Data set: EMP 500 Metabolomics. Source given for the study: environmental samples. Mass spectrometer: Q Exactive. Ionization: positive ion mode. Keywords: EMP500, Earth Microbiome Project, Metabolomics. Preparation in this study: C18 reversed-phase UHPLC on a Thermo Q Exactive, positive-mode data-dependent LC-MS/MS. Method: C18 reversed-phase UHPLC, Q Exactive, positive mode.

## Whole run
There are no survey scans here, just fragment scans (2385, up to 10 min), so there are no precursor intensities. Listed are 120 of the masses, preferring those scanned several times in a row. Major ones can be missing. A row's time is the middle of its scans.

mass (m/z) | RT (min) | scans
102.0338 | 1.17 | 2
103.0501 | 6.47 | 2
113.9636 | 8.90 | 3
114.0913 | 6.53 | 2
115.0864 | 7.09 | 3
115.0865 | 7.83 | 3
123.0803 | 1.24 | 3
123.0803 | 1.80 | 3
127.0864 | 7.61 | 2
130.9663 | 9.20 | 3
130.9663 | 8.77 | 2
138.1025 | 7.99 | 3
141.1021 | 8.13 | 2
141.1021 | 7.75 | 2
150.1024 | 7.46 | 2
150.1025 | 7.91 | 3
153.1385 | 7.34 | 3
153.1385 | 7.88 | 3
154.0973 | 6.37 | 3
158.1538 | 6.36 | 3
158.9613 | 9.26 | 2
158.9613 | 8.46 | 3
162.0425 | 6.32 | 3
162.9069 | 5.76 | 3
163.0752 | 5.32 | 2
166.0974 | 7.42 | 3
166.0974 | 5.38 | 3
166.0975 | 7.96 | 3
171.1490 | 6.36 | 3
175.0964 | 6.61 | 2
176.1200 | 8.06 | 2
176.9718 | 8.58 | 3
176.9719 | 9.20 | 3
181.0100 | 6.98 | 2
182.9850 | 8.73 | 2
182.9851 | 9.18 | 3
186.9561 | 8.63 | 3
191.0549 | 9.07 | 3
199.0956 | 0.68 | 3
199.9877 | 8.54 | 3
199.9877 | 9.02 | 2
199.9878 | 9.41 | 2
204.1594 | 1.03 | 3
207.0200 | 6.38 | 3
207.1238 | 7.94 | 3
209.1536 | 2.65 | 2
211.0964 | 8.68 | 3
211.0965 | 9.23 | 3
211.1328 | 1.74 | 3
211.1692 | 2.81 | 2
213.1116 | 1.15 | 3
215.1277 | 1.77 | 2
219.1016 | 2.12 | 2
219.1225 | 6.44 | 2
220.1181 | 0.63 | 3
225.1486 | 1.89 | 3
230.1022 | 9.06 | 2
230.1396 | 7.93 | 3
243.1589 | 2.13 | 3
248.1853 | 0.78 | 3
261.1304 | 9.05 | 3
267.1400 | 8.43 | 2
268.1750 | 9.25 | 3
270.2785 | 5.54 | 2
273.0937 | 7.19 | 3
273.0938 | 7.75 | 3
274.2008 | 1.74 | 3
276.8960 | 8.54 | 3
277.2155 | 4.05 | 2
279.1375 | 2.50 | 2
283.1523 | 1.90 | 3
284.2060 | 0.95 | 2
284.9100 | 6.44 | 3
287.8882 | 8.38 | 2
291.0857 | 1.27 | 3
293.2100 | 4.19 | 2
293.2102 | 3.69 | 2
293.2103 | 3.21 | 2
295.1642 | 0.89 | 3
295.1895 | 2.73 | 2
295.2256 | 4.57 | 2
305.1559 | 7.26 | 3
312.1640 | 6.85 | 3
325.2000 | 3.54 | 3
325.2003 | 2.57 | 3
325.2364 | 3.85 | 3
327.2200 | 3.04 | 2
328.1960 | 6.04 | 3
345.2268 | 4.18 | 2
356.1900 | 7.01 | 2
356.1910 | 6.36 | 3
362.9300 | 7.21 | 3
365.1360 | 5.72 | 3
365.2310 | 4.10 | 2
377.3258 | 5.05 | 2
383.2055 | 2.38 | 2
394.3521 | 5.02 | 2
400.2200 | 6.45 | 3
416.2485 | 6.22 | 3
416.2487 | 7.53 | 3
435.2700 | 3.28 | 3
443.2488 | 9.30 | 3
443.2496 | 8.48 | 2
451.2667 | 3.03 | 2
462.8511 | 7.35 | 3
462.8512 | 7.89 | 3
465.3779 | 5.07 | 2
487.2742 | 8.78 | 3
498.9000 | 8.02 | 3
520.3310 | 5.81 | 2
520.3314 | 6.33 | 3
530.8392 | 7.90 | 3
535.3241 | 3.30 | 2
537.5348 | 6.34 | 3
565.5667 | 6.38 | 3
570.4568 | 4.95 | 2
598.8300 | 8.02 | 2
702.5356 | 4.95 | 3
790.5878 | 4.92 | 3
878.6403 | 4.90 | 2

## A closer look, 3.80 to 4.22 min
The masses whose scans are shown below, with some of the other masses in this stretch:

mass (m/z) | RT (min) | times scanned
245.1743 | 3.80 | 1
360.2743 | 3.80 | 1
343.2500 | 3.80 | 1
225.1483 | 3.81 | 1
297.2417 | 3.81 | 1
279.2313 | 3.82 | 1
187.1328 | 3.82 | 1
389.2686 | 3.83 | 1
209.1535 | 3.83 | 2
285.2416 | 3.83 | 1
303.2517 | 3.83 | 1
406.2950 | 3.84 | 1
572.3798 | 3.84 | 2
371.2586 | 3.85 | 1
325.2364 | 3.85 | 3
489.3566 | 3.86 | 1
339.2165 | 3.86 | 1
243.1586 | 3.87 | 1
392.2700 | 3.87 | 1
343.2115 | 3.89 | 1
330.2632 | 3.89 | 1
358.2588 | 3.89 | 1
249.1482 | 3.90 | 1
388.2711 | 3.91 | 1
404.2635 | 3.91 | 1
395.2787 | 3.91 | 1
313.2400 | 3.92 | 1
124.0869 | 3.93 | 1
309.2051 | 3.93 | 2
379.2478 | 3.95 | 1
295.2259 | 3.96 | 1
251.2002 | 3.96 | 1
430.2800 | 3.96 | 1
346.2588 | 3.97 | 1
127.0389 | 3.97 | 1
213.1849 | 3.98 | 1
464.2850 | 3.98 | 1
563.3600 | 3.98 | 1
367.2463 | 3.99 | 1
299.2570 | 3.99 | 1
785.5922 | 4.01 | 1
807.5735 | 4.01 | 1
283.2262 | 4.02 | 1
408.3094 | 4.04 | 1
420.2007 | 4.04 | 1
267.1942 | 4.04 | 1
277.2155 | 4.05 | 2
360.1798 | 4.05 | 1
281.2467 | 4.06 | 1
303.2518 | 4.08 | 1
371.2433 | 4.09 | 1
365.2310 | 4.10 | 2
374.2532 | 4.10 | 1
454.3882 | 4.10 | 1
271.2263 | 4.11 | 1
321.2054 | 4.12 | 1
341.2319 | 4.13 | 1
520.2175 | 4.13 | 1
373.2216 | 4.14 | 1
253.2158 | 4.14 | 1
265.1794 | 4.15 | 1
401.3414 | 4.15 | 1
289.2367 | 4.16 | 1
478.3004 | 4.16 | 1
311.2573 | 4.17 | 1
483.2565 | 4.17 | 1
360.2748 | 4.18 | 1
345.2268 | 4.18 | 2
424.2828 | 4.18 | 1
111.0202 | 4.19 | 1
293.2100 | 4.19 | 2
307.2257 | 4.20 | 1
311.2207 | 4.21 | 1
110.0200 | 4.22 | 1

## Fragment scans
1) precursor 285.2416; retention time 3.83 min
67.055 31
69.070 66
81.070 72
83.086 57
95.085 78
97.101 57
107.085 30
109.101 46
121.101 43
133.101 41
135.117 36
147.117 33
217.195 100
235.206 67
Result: Level 3: related to the [M+H]+ ion of Methyl 12-hydroxyoctadecanoate, CCCCCCC(O)CCCCCCCCCCC(=O)OC, with -C2H6 (-30.0470 Da). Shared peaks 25, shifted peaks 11. Formula C17H32O3, [M+H]+. The formula is firmer than the structure.
Fragment ions: 235.206 = C16H27O+; 217.195 = C16H25+; 147.117 = C11H15+; 135.117 = C10H15+; 133.101 = C10H13+; 121.101 = C9H13+; 109.101 = C8H13+; 107.085 = C8H11+; 97.101 = C7H13+; 95.085 = C7H11+; 83.086 = C6H11+; 81.070 = C6H9+; 69.070 = C5H9+; 67.055 = C5H7+

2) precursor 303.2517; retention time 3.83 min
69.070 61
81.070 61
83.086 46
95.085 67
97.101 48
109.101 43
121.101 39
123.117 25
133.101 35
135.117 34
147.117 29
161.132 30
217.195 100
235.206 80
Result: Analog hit: Nephrosteranic acid | CCCCCCCCCCCC1OC(=O)C(C)C1C(=O)O | [M+H]+ | delta +4.0313 | +H4. 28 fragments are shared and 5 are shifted. Likely C17H34O4, observed as [M+H]+. Treat the relationship as a lead only.
Fragment ions: 235.206 = C16H27O+; 217.195 = C16H25+; 161.132 = C12H17+; 147.117 = C11H15+; 135.117 = C10H15+; 133.101 = C10H13+; 123.117 = C9H15+; 121.101 = C9H13+; 109.101 = C8H13+; 97.101 = C7H13+; 95.085 = C7H11+; 83.086 = C6H11+; 81.070 = C6H9+; 69.070 = C5H9+

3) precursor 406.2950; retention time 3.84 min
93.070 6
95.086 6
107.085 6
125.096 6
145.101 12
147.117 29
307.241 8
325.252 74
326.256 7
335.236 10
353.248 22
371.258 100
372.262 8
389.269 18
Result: Composition C24H40NO4+; not identified further. Class: Steroids and steroid derivatives.
Fragment ions: 389.269 = C24H37O4+ (loss of NH3); 371.258 = C24H35O3+ (loss of H2O + NH3); 353.248 = C24H33O2+ (loss of 2 H2O + NH3); 335.236 = C24H31O+; 325.252 = C23H33O+; 307.241 = C23H31+; 147.117 = C11H15+; 145.101 = C11H13+; 125.096 = C8H13O+; 107.085 = C8H11+; 95.086 = C7H11+; 93.070 = C7H9+

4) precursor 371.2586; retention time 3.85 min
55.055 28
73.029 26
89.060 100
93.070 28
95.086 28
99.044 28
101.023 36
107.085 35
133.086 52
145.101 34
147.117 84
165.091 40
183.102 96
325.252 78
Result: Composition C24H35O3+; not identified further.
Fragment ions: 325.252 = C23H33O+ (loss of CH2O2); 183.102 = C10H15O3+; 165.091 = C10H13O2+; 147.117 = C11H15+; 145.101 = C11H13+; 107.085 = C8H11+; 101.023 = C4H5O3+; 99.044 = C5H7O2+; 95.086 = C7H11+; 93.070 = C7H9+; 73.029 = C3H5O2+; 55.055 = C4H7+

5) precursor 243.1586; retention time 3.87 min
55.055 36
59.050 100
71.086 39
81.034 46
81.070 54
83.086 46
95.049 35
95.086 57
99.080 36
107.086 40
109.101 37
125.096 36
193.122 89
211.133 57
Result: Composition C13H23O4+; not identified further. Another ion of the same compound would help confirm this.
Fragment ions: 211.133 = C12H19O3+ (loss of CH4O); 193.122 = C12H17O2+; 125.096 = C8H13O+; 109.101 = C8H13+; 107.086 = C8H11+; 99.080 = C6H11O+; 95.086 = C7H11+; 95.049 = C6H7O+; 83.086 = C6H11+; 81.070 = C6H9+; 81.034 = C5H5O+; 71.086 = C5H11+; 59.050 = C3H7O+; 55.055 = C4H7+

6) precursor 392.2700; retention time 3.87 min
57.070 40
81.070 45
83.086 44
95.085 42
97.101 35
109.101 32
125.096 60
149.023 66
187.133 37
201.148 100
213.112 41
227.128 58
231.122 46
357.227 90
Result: By mass alone: 109.101 C8H13+, 97.101 C7H13+, 95.085 C7H11+, 83.086 C6H11+, 81.070 C6H9+, 57.070 C4H9+.

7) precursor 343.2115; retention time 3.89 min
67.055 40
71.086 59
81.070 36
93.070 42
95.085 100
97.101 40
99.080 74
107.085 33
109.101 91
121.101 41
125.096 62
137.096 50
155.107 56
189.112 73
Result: Likely formula C18H30O6 ([M+H]+, ion C18H31O6+).
Fragment ions: 189.112 = C9H17O4+; 155.107 = C9H15O2+; 137.096 = C9H13O+; 125.096 = C8H13O+; 121.101 = C9H13+; 109.101 = C8H13+; 107.085 = C8H11+; 99.080 = C6H11O+; 97.101 = C7H13+; 95.085 = C7H11+; 93.070 = C7H9+; 81.070 = C6H9+; 71.086 = C5H11+; 67.055 = C5H7+

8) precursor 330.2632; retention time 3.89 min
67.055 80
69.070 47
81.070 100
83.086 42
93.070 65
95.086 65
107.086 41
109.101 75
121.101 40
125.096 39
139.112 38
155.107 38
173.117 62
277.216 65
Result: Likely formula C18H32O4 ([M+NH4]+, ion C18H36NO4+).
Fragment ions: 277.216 = C18H29O2+ (loss of 2 H2O + NH3); 173.117 = C9H17O3+; 155.107 = C9H15O2+; 139.112 = C9H15O+; 125.096 = C8H13O+; 121.101 = C9H13+; 109.101 = C8H13+; 107.086 = C8H11+; 95.086 = C7H11+; 93.070 = C7H9+; 83.086 = C6H11+; 81.070 = C6H9+; 69.070 = C5H9+; 67.055 = C5H7+

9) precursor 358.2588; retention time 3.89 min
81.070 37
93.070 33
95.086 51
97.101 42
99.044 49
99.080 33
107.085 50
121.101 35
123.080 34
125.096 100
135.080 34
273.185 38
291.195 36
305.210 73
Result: Likely formula C19H32O5 ([M+NH4]+, ion C19H36NO5+). Class: Fatty Acyls.
Fragment ions: 305.210 = C19H29O3+ (loss of 2 H2O + NH3); 291.195 = C18H27O3+; 273.185 = C18H25O2+; 135.080 = C9H11O+; 125.096 = C8H13O+; 123.080 = C8H11O+; 121.101 = C9H13+; 107.085 = C8H11+; 99.080 = C6H11O+; 99.044 = C5H7O2+; 97.101 = C7H13+; 95.086 = C7H11+; 93.070 = C7H9+; 81.070 = C6H9+

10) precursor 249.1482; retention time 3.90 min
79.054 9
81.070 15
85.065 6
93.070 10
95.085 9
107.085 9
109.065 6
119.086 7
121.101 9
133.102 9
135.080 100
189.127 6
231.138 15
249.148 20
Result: Composition C15H21O3+; not identified further.
Fragment ions: 249.148 = C15H21O3+ precursor; 231.138 = C15H19O2+ (loss of H2O); 189.127 = C13H17O+ (loss of C2H4O2); 135.080 = C9H11O+; 133.102 = C10H13+; 121.101 = C9H13+; 119.086 = C9H11+; 109.065 = C7H9O+; 107.085 = C8H11+; 95.085 = C7H11+; 93.070 = C7H9+; 85.065 = C5H9O+; 81.070 = C6H9+; 79.054 = C6H7+

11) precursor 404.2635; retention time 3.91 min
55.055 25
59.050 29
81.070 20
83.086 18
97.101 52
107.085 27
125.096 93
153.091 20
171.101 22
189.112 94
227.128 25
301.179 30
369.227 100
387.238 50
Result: Likely formula C20H34O7 ([M+NH4]+, ion C20H38NO7+).
Fragment ions: 387.238 = C20H35O7+ (loss of NH3); 369.227 = C20H33O6+ (loss of H2O + NH3); 301.179 = C19H25O3+; 227.128 = C12H19O4+; 189.112 = C9H17O4+; 171.101 = C9H15O3+; 153.091 = C9H13O2+; 125.096 = C8H13O+; 107.085 = C8H11+; 97.101 = C7H13+; 83.086 = C6H11+; 81.070 = C6H9+; 59.050 = C3H7O+; 55.055 = C4H7+

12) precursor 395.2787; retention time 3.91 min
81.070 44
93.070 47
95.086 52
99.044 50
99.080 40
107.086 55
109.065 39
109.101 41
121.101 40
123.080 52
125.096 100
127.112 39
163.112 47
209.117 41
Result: Composition C23H39O5+; not identified further. Another ion of the same compound would help confirm this.
Fragment ions: 209.117 = C12H17O3+; 163.112 = C11H15O+; 127.112 = C8H15O+; 125.096 = C8H13O+; 123.080 = C8H11O+; 121.101 = C9H13+; 109.101 = C8H13+; 109.065 = C7H9O+; 107.086 = C8H11+; 99.080 = C6H11O+; 99.044 = C5H7O2+; 95.086 = C7H11+; 93.070 = C7H9+; 81.070 = C6H9+

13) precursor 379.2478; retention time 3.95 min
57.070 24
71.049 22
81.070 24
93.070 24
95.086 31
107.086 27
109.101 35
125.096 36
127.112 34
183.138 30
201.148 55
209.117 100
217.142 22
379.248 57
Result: Composition C22H35O5+; not identified further.
Fragment ions: 379.248 = C22H35O5+ precursor; 217.142 = C11H21O4+; 209.117 = C12H17O3+; 201.148 = C11H21O3+; 183.138 = C11H19O2+; 127.112 = C8H15O+; 125.096 = C8H13O+; 109.101 = C8H13+; 107.086 = C8H11+; 95.086 = C7H11+; 93.070 = C7H9+; 81.070 = C6H9+; 71.049 = C4H7O+; 57.070 = C4H9+

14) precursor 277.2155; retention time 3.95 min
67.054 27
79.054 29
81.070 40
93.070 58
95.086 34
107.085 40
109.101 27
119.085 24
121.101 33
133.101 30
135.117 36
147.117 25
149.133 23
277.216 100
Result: Composition C18H29O2+; not identified further.
Fragment ions: 277.216 = C18H29O2+ precursor; 149.133 = C11H17+; 147.117 = C11H15+; 135.117 = C10H15+; 133.101 = C10H13+; 121.101 = C9H13+; 119.085 = C9H11+; 109.101 = C8H13+; 107.085 = C8H11+; 95.086 = C7H11+; 93.070 = C7H9+; 81.070 = C6H9+; 79.054 = C6H7+; 67.054 = C5H7+

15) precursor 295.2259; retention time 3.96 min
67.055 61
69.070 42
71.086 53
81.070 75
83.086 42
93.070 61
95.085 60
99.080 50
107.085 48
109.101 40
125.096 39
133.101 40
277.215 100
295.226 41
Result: Comes out with scan 8, and together they fit one molecule, C18H32O4, as [M+NH4]+ there and [M+H-H2O]+ here. That would make the ion C18H31O3+.
Fragment ions: 295.226 = C18H31O3+ precursor; 277.215 = C18H29O2+ (loss of H2O); 133.101 = C10H13+; 125.096 = C8H13O+; 109.101 = C8H13+; 107.085 = C8H11+; 99.080 = C6H11O+; 95.085 = C7H11+; 93.070 = C7H9+; 83.086 = C6H11+; 81.070 = C6H9+; 71.086 = C5H11+; 69.070 = C5H9+; 67.055 = C5H7+

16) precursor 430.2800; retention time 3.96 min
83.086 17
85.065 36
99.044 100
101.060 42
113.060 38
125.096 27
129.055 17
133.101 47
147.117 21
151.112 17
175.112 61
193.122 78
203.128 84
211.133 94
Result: Likely formula C22H36O7 ([M+NH4]+, ion C22H40NO7+).
Fragment ions: 211.133 = C12H19O3+; 203.128 = C10H19O4+; 193.122 = C12H17O2+; 175.112 = C12H15O+; 151.112 = C10H15O+; 147.117 = C11H15+; 133.101 = C10H13+; 129.055 = C6H9O3+; 125.096 = C8H13O+; 113.060 = C6H9O2+; 101.060 = C5H9O2+; 99.044 = C5H7O2+; 85.065 = C5H9O+; 83.086 = C6H11+

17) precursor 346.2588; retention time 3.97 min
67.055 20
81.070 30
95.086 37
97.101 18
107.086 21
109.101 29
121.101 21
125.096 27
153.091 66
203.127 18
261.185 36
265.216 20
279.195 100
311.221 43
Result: Composition C18H36NO5+; not identified further.
Fragment ions: 311.221 = C18H31O4+ (loss of H2O + NH3); 279.195 = C17H27O3+; 265.216 = C17H29O2+; 261.185 = C17H25O2+; 203.127 = C10H19O4+; 153.091 = C9H13O2+; 125.096 = C8H13O+; 121.101 = C9H13+; 109.101 = C8H13+; 107.086 = C8H11+; 97.101 = C7H13+; 95.086 = C7H11+; 81.070 = C6H9+; 67.055 = C5H7+

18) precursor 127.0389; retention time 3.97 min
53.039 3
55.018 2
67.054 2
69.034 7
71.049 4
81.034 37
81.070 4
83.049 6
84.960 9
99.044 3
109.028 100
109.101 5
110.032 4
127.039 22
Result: Level 3: related to the [M+H-H2O]+ ion of 3,4-dihydroxyphenylglycol, OCC(O)c1ccc(O)c(O)c1, with -C2H2 (-26.0157 Da). 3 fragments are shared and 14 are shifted. Ion formula C6H7O3+. The formula is firmer than the structure.
Fragment ions: 127.039 = C6H7O3+ precursor; 109.028 = C6H5O2+ (loss of H2O); 99.044 = C5H7O2+ (loss of CO); 83.049 = C5H7O+ (loss of CO2); 81.034 = C5H5O+ (loss of CH2O2); 71.049 = C4H7O+ (loss of C2O2); 69.034 = C4H5O+ (loss of C2H2O2); 53.039 = C4H5+ (loss of C2H2O3)

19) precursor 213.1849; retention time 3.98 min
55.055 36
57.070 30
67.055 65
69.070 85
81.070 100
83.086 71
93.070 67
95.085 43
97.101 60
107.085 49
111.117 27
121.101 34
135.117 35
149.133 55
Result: Composition C13H25O2+; not identified further.
Fragment ions: 149.133 = C11H17+; 135.117 = C10H15+; 111.117 = C8H15+; 107.085 = C8H11+; 97.101 = C7H13+; 95.085 = C7H11+; 93.070 = C7H9+; 83.086 = C6H11+; 81.070 = C6H9+; 69.070 = C5H9+; 67.055 = C5H7+; 57.070 = C4H9+; 55.055 = C4H7+

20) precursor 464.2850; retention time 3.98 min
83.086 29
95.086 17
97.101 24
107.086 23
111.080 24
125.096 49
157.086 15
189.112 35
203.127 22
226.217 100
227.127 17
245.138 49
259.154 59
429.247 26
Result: Composition C22H42NO9+; not identified further.
Fragment ions: 429.247 = C22H37O8+ (loss of H2O + NH3); 259.154 = C13H23O5+; 245.138 = C12H21O5+; 227.127 = C12H19O4+; 226.217 = C14H28NO+; 203.127 = C10H19O4+; 189.112 = C9H17O4+; 157.086 = C8H13O3+; 125.096 = C8H13O+; 111.080 = C7H11O+; 107.086 = C8H11+; 97.101 = C7H13+; 95.086 = C7H11+; 83.086 = C6H11+

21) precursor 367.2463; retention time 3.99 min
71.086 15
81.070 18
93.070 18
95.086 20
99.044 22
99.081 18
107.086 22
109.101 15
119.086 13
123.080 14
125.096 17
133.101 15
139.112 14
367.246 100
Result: Ion formula probably C21H35O5+.
Fragment ions: 367.246 = C21H35O5+ precursor; 139.112 = C9H15O+; 133.101 = C10H13+; 125.096 = C8H13O+; 123.080 = C8H11O+; 119.086 = C9H11+; 109.101 = C8H13+; 107.086 = C8H11+; 99.081 = C6H11O+; 99.044 = C5H7O2+; 95.086 = C7H11+; 93.070 = C7H9+; 81.070 = C6H9+; 71.086 = C5H11+

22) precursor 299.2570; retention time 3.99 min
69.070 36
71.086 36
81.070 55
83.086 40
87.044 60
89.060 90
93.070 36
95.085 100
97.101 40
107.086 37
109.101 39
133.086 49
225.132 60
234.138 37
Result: Composition C18H35O3+; not identified further.
Fragment ions: 109.101 = C8H13+; 107.086 = C8H11+; 97.101 = C7H13+; 95.085 = C7H11+; 93.070 = C7H9+; 87.044 = C4H7O2+; 83.086 = C6H11+; 81.070 = C6H9+; 71.086 = C5H11+; 69.070 = C5H9+

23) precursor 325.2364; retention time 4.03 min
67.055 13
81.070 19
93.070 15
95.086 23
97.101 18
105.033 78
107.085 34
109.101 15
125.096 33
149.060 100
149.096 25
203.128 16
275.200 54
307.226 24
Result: Likely formula C19H32O4 ([M+H]+, ion C19H33O4+).
Fragment ions: 307.226 = C19H31O3+ (loss of H2O); 275.200 = C18H27O2+; 203.128 = C10H19O4+; 149.096 = C10H13O+; 149.060 = C9H9O2+; 125.096 = C8H13O+; 109.101 = C8H13+; 107.085 = C8H11+; 105.033 = C7H5O+; 97.101 = C7H13+; 95.086 = C7H11+; 93.070 = C7H9+; 81.070 = C6H9+; 67.055 = C5H7+

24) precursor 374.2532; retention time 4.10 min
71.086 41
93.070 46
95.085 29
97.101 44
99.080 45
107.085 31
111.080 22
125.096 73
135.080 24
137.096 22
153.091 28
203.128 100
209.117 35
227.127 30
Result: Likely formula C19H32O6 ([M+NH4]+, ion C19H36NO6+).
Fragment ions: 227.127 = C12H19O4+; 203.128 = C10H19O4+; 153.091 = C9H13O2+; 137.096 = C9H13O+; 135.080 = C9H11O+; 125.096 = C8H13O+; 111.080 = C7H11O+; 107.085 = C8H11+; 99.080 = C6H11O+; 97.101 = C7H13+; 95.085 = C7H11+; 93.070 = C7H9+; 71.086 = C5H11+

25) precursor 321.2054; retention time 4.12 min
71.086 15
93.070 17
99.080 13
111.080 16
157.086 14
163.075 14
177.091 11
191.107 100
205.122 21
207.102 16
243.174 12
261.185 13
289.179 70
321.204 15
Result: Composition C19H29O4+; not identified further.
Fragment ions: 321.204 = C19H29O4+ precursor; 289.179 = C18H25O3+ (loss of CH4O); 261.185 = C17H25O2+ (loss of C2H4O2); 243.174 = C17H23O+ (loss of C2H6O3); 207.102 = C12H15O3+; 205.122 = C13H17O2+; 191.107 = C12H15O2+; 177.091 = C11H13O2+; 163.075 = C10H11O2+; 157.086 = C8H13O3+; 111.080 = C7H11O+; 99.080 = C6H11O+; 93.070 = C7H9+; 71.086 = C5H11+

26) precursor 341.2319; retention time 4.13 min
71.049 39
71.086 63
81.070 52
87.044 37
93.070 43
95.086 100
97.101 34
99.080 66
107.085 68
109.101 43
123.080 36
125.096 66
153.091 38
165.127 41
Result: Composition C19H33O5+; not identified further.
Fragment ions: 165.127 = C11H17O+; 153.091 = C9H13O2+; 125.096 = C8H13O+; 123.080 = C8H11O+; 109.101 = C8H13+; 107.085 = C8H11+; 99.080 = C6H11O+; 97.101 = C7H13+; 95.086 = C7H11+; 93.070 = C7H9+; 87.044 = C4H7O2+; 81.070 = C6H9+; 71.086 = C5H11+; 71.049 = C4H7O+

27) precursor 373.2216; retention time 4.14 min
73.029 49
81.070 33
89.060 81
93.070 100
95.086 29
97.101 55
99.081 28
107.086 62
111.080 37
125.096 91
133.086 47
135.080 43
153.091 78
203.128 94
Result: Ion formula probably C19H33O7+.
Fragment ions: 203.128 = C10H19O4+; 153.091 = C9H13O2+; 135.080 = C9H11O+; 133.086 = C6H13O3+; 125.096 = C8H13O+; 111.080 = C7H11O+; 107.086 = C8H11+; 99.081 = C6H11O+; 97.101 = C7H13+; 95.086 = C7H11+; 93.070 = C7H9+; 89.060 = C4H9O2+; 81.070 = C6H9+; 73.029 = C3H5O2+

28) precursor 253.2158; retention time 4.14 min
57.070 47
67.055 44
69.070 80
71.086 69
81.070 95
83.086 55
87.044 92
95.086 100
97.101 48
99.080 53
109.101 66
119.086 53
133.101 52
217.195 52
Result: Composition C16H29O2+; not identified further.
Fragment ions: 217.195 = C16H25+ (loss of 2 H2O); 133.101 = C10H13+; 119.086 = C9H11+; 109.101 = C8H13+; 99.080 = C6H11O+; 97.101 = C7H13+; 95.086 = C7H11+; 87.044 = C4H7O2+; 83.086 = C6H11+; 81.070 = C6H9+; 71.086 = C5H11+; 69.070 = C5H9+; 67.055 = C5H7+; 57.070 = C4H9+

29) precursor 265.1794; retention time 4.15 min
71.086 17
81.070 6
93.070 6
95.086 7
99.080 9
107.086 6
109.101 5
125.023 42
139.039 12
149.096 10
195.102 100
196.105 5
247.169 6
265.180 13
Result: Composition C16H25O3+; not identified further.
Fragment ions: 265.180 = C16H25O3+ precursor; 247.169 = C16H23O2+ (loss of H2O); 195.102 = C11H15O3+ (loss of C5H10); 149.096 = C10H13O+; 139.039 = C7H7O3+; 125.023 = C6H5O3+; 109.101 = C8H13+; 107.086 = C8H11+; 99.080 = C6H11O+; 95.086 = C7H11+; 93.070 = C7H9+; 81.070 = C6H9+; 71.086 = C5H11+

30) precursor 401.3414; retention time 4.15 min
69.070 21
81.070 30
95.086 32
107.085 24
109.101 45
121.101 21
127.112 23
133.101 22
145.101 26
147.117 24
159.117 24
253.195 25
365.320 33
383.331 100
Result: Composition C27H45O2+; not identified further. Class: Steroids and steroid derivatives.
Structure candidates, most likely first: 25-epoxycholesterol, CC(CCC1OC1(C)C)C1CCC2C3CC=C4CC(O)CCC4(C)C3CCC12C as [M+H]+, p=8%; CC(CO)CCCC(C)C1CCC2C3=CCC4CC(=O)CCC4(C)C3CCC21C as [M+H]+, p=4%; 24-oxocholesterol (LMST01010133), CC(C)C(=O)CCC(C)C1CCC2C3CC=C4CC(O)CCC4(C)C3CCC12C as [M+H]+, p=4%; 16alpha,27-dihydroxycholesterol, CC(CO)CCCC(C)C1C(O)CC2C3CC=C4CC(O)CCC4(C)C3CCC21C as [M+H-H2O]+, p=3%; not listed, p=81%
Fragment ions: 383.331 = C27H43O+ (loss of H2O); 365.320 = C27H41+ (loss of 2 H2O); 159.117 = C12H15+; 147.117 = C11H15+; 145.101 = C11H13+; 133.101 = C10H13+; 127.112 = C8H15O+; 121.101 = C9H13+; 109.101 = C8H13+; 107.085 = C8H11+; 95.086 = C7H11+; 81.070 = C6H9+; 69.070 = C5H9+

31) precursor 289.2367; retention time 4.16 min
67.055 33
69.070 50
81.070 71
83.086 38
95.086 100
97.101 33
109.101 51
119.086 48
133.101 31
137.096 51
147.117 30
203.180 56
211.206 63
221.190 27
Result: Level 3: related to the [M+CH3OH+H]+ ion of Nephromopsic acid, CCCCCCCCCCCCCC1OC(=O)C(C)C1C(=O)O, with -C4H6O (-70.0419 Da). (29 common, 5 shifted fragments) Likely C15H28O3, observed as [M+CH3OH+H]+. The scaffold is a hypothesis.
Fragment ions: 221.190 = C15H25O+; 211.206 = C14H27O+ (loss of C2H6O3); 203.180 = C15H23+; 147.117 = C11H15+; 137.096 = C9H13O+; 133.101 = C10H13+; 119.086 = C9H11+; 109.101 = C8H13+; 97.101 = C7H13+; 95.086 = C7H11+; 83.086 = C6H11+; 81.070 = C6H9+; 69.070 = C5H9+; 67.055 = C5H7+

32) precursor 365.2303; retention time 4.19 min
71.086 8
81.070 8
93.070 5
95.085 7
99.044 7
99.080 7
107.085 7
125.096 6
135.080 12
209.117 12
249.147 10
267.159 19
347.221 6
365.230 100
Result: Composition C21H33O5+; not identified further. Another ion of the same compound would help confirm this.
Fragment ions: 365.230 = C21H33O5+ precursor; 347.221 = C21H31O4+ (loss of H2O); 267.159 = C15H23O4+ (loss of C6H10O); 249.147 = C15H21O3+; 209.117 = C12H17O3+; 135.080 = C9H11O+; 125.096 = C8H13O+; 107.085 = C8H11+; 99.080 = C6H11O+; 99.044 = C5H7O2+; 95.085 = C7H11+; 93.070 = C7H9+; 81.070 = C6H9+; 71.086 = C5H11+

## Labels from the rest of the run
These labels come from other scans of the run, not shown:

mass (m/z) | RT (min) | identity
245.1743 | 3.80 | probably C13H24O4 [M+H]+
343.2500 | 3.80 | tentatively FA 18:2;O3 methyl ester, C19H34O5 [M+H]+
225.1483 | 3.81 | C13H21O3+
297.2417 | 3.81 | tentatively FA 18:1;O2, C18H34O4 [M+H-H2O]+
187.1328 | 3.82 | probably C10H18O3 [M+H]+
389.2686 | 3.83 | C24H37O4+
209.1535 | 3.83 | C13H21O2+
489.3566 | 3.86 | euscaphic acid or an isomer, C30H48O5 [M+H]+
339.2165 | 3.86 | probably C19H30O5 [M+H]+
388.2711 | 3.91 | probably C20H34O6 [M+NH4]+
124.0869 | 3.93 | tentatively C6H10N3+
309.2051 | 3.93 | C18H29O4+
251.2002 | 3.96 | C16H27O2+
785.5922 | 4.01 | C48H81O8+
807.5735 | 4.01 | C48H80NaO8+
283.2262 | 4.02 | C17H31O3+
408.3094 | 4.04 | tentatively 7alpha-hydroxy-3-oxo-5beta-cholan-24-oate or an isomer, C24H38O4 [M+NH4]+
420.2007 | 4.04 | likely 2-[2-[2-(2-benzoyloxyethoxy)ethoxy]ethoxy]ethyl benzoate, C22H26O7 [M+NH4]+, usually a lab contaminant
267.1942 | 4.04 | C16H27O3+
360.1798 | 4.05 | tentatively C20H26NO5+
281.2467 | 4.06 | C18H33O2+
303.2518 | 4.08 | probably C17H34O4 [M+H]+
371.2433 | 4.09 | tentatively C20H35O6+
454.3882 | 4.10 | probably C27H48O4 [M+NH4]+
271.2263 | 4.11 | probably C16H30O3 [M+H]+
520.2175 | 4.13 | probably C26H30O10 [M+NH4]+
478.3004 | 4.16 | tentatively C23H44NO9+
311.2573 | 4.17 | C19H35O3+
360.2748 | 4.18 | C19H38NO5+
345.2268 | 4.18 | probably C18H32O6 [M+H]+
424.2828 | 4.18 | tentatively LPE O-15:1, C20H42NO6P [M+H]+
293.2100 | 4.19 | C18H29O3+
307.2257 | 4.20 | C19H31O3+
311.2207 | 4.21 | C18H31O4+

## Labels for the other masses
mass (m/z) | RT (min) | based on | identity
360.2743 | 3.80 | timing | probably [M+NH4]+ of the molecule that gives 343.2500 (tentatively FA 18:2;O3 methyl ester)
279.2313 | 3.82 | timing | probably [M+H-2H2O]+ of the molecule that gives 297.2417 (tentatively FA 18:1;O2)
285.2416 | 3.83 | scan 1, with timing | probably [M+H-H2O]+ of the molecule that gives 303.2517 (C17H34O4)
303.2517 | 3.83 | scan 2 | probably C17H34O4 [M+H]+
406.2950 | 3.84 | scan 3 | C24H40NO4+
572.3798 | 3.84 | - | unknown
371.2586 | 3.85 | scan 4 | C24H35O3+
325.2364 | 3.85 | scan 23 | probably C19H32O4 [M+H]+
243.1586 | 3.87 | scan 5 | probably C13H23O4+
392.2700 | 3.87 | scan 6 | unknown
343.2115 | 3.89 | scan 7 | probably C18H30O6 [M+H]+
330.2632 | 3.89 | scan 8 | probably C18H32O4 [M+NH4]+
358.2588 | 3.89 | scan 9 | probably C19H32O5 [M+NH4]+
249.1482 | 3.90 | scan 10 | C15H21O3+
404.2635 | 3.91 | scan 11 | probably C20H34O7 [M+NH4]+
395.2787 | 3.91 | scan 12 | probably C23H39O5+
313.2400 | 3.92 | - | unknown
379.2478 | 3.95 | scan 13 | C22H35O5+
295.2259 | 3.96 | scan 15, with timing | probably [M+H-H2O]+ of the molecule that gives 330.2632 (C18H32O4)
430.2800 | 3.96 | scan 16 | probably C22H36O7 [M+NH4]+
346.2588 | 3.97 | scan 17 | C18H36NO5+
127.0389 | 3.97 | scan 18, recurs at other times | C6H7O3+ (perhaps background, or a peak's tail)
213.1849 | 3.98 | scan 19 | C13H25O2+
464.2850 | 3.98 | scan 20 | C22H42NO9+
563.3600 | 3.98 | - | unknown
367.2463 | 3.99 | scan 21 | tentatively C21H35O5+
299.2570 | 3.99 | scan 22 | C18H35O3+
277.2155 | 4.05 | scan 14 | C18H29O2+
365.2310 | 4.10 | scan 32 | probably C21H33O5+
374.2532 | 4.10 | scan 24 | probably C19H32O6 [M+NH4]+
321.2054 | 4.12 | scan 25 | C19H29O4+
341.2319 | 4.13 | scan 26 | C19H33O5+
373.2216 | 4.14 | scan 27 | tentatively C19H33O7+
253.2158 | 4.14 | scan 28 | C16H29O2+
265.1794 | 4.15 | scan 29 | C16H25O3+
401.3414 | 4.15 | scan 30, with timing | probably [M+H-2H2O]+ of the molecule that gives 454.3882 (C27H48O4)
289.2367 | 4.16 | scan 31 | probably C15H28O3 [M+CH3OH+H]+
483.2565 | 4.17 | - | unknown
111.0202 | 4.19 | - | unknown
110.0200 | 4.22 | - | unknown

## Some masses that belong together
- At 3.80 min, 2 masses probably come from one molecule, tentatively FA 18:2;O3 methyl ester (C19H34O5): 343.2500 [M+H]+ and 360.2743 [M+NH4]+.
- At 3.81 min, 2 masses probably come from one molecule, tentatively FA 18:1;O2 (C18H34O4): 297.2417 [M+H-H2O]+ and 279.2313 [M+H-2H2O]+.
- At 3.83 min, 2 masses probably come from one molecule, C17H34O4: 303.2517 [M+H]+ and 285.2416 [M+H-H2O]+.
- At 3.89 min, 2 masses probably come from one molecule, C18H32O4: 330.2632 [M+NH4]+ and 295.2259 [M+H-H2O]+.
- At 4.10 min, 2 masses probably come from one molecule, C27H48O4: 454.3882 [M+NH4]+ and 401.3414 [M+H-2H2O]+.